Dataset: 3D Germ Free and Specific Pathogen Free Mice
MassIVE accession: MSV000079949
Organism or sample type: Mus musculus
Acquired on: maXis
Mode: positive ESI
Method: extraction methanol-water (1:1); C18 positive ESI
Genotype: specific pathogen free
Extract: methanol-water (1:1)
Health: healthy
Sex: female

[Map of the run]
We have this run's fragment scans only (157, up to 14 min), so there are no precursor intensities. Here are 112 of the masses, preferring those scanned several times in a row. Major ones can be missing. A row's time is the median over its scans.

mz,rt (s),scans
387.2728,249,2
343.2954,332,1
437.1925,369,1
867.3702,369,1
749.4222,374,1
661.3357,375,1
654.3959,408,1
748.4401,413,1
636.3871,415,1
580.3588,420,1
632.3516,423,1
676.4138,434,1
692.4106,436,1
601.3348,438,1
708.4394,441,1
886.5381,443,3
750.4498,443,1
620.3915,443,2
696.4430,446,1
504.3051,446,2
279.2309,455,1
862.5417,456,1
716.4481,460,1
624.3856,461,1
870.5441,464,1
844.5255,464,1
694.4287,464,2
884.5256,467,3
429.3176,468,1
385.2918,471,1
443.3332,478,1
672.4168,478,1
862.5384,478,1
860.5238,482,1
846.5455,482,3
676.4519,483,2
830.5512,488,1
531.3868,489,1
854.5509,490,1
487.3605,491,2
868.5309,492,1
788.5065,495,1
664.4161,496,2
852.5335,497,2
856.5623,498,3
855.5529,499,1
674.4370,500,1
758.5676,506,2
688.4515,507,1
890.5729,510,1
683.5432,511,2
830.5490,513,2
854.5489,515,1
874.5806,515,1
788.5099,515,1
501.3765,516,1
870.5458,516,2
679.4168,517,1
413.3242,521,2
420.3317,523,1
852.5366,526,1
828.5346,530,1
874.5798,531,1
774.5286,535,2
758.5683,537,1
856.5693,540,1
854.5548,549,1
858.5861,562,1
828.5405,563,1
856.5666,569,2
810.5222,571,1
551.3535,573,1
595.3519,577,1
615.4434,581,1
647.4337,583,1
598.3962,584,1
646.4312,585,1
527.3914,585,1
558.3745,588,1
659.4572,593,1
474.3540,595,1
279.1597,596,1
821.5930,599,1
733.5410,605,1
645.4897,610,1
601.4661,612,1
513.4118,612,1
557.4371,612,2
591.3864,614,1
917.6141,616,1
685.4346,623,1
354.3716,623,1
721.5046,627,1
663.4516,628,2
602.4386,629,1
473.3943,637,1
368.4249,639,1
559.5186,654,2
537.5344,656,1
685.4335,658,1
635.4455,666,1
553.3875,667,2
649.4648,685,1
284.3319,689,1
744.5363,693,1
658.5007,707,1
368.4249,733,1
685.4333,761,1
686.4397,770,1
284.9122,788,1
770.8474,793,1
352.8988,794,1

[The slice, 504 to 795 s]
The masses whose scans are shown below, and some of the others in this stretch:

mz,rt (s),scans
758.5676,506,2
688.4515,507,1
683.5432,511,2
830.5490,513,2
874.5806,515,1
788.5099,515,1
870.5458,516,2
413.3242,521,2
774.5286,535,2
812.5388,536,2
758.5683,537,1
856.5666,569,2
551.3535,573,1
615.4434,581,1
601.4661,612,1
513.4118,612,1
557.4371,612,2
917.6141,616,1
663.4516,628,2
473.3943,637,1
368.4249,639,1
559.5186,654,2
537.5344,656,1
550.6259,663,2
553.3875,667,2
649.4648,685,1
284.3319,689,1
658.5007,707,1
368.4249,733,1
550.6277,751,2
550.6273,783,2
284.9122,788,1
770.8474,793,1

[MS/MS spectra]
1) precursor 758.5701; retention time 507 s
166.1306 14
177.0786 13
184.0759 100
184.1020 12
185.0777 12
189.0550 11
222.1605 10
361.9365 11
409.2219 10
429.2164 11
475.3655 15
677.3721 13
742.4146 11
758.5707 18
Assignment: Ion C42H81NO8P+, likely [M+H]+ of C42H80NO8P; structure open. Confidence 0.90.
Fragment ions: 177.0786 C10H11NO2+•; 189.0550 C11H9O3+; 758.5707 precursor

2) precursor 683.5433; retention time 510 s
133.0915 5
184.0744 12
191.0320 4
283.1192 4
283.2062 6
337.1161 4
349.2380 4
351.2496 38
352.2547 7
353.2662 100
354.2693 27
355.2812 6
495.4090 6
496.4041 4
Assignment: Ion formula C38H76NaO8+; adduct and structure open. This scan alone may not settle the call. Confidence 0.93.
Fragment ions: 283.2062 C20H27O+; 349.2380 C21H33O4+; 351.2496 C19H36NaO4+; 353.2662 C19H38NaO4+; 355.2812 C19H40NaO4+

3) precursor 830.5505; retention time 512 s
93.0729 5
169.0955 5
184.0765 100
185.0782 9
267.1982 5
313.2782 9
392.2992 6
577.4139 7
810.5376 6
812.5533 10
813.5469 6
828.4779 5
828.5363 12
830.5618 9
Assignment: Ion formula probably C44H81NO11P+. Confidence 0.77.
Fragment ions: 392.2992 C20H42NO6+; 830.5618 precursor

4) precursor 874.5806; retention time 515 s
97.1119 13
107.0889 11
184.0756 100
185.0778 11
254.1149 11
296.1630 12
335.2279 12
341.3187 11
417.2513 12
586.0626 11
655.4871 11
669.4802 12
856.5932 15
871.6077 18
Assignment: Ion formula probably C46H85NO12P+.

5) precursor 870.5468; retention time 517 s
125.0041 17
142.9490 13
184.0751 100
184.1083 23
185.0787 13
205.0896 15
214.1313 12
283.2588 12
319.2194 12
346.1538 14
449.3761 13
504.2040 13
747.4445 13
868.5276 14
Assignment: Ion formula probably C46H81NO12P+. Confidence 0.64.
Fragment ions: 205.0896 C15H11N+•; 346.1538 C16H27O6P+•; 747.4445 C38H68O12P+

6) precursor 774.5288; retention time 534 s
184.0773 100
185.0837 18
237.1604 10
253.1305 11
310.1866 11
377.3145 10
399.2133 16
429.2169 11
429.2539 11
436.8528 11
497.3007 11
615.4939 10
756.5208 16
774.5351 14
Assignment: Ion formula probably C41H77NO10P+.

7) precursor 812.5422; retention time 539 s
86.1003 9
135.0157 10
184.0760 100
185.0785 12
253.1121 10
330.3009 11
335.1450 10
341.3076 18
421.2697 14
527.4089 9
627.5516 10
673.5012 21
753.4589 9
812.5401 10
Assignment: Ion C44H79NO10P+, likely [M+H]+ of C44H78NO10P; structure open. Confidence 0.72.
Fragment ions: 330.3009 C19H40NO3+; 341.3076 C24H39N+•; 421.2697 C21H42O6P+; 812.5401 precursor

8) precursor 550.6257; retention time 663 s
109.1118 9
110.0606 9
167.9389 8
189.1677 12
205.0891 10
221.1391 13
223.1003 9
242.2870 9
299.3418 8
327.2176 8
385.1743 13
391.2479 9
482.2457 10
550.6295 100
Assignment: Ion formula probably C38H80N+. This scan alone may not settle the call.

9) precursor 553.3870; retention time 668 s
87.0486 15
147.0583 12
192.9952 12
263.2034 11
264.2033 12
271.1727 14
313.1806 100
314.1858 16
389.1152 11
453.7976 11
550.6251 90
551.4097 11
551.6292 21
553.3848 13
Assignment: Ion formula probably C33H54NaO5+. This scan alone may not settle the call. Some main peaks are unassigned, so the spectrum may be mixed.

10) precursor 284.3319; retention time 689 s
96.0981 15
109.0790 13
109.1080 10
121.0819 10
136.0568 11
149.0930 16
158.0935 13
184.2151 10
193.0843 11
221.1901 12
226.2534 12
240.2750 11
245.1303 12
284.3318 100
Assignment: Ion formula probably C19H42N+. This spectrum alone may not be enough to confirm it. Some main peaks are unassigned, so the spectrum may be mixed.

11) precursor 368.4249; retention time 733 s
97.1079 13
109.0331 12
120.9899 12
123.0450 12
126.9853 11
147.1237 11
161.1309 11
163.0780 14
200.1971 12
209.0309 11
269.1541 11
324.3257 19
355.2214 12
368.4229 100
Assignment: Ion formula probably C25H54N+. Some main peaks are unassigned, so the spectrum may be mixed.

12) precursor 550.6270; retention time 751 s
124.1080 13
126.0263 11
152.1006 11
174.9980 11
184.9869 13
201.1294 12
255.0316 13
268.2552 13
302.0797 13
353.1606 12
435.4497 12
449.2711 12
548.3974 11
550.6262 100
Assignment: Ion formula probably C38H80N+. This scan alone may not settle the call. Some main peaks are unassigned, so the spectrum may be mixed.

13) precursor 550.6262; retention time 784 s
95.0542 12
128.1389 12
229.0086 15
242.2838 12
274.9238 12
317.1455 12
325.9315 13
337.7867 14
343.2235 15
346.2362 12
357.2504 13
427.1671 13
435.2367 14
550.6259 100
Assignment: Ion formula probably C38H80N+. This scan alone may not settle the call. Some main peaks are unassigned, so the spectrum may be mixed.

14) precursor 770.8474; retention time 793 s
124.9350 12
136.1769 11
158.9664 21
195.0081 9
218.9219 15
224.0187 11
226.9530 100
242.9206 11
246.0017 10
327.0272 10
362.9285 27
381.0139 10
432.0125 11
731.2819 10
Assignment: Reads as salt cluster ion. This scan alone may not settle the call. Confidence 0.88.

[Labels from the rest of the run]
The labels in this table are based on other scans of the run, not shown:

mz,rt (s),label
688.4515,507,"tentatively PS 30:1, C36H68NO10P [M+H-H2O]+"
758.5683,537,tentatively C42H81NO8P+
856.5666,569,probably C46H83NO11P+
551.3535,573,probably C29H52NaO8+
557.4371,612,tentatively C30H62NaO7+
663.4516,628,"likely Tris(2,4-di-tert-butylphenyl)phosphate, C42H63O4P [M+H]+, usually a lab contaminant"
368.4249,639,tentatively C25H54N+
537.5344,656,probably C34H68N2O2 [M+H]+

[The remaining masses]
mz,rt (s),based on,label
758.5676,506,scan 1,probably C42H80NO8P [M+H]+
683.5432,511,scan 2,probably C38H76NaO8+
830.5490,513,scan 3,tentatively C44H81NO11P+
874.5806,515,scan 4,tentatively C46H85NO12P+
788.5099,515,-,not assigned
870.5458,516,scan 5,tentatively C46H81NO12P+
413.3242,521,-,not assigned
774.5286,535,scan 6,tentatively C41H77NO10P+
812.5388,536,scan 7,probably C44H78NO10P [M+H]+
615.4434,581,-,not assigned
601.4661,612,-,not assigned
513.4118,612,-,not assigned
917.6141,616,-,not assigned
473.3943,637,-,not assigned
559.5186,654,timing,probably [M+Na]+ of the molecule that gives 537.5344 (C34H68N2O2)
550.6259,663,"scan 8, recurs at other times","tentatively C38H80N+ (perhaps background, or a peak's tail)"
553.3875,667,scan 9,tentatively C33H54NaO5+ (the spectrum may be mixed)
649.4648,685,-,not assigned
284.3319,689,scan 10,tentatively C19H42N+ (the spectrum may be mixed)
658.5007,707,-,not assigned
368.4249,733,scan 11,tentatively C25H54N+ (the spectrum may be mixed)
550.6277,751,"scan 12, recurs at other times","tentatively C38H80N+ (the spectrum may be mixed) (perhaps background, or a peak's tail)"
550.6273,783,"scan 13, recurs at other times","tentatively C38H80N+ (the spectrum may be mixed) (perhaps background, or a peak's tail)"
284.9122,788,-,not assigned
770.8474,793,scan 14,probably a salt cluster ion

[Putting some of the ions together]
- At 656 s, 2 masses probably come from one molecule, C34H68N2O2: 537.5344 [M+H]+ and 559.5186 [M+Na]+.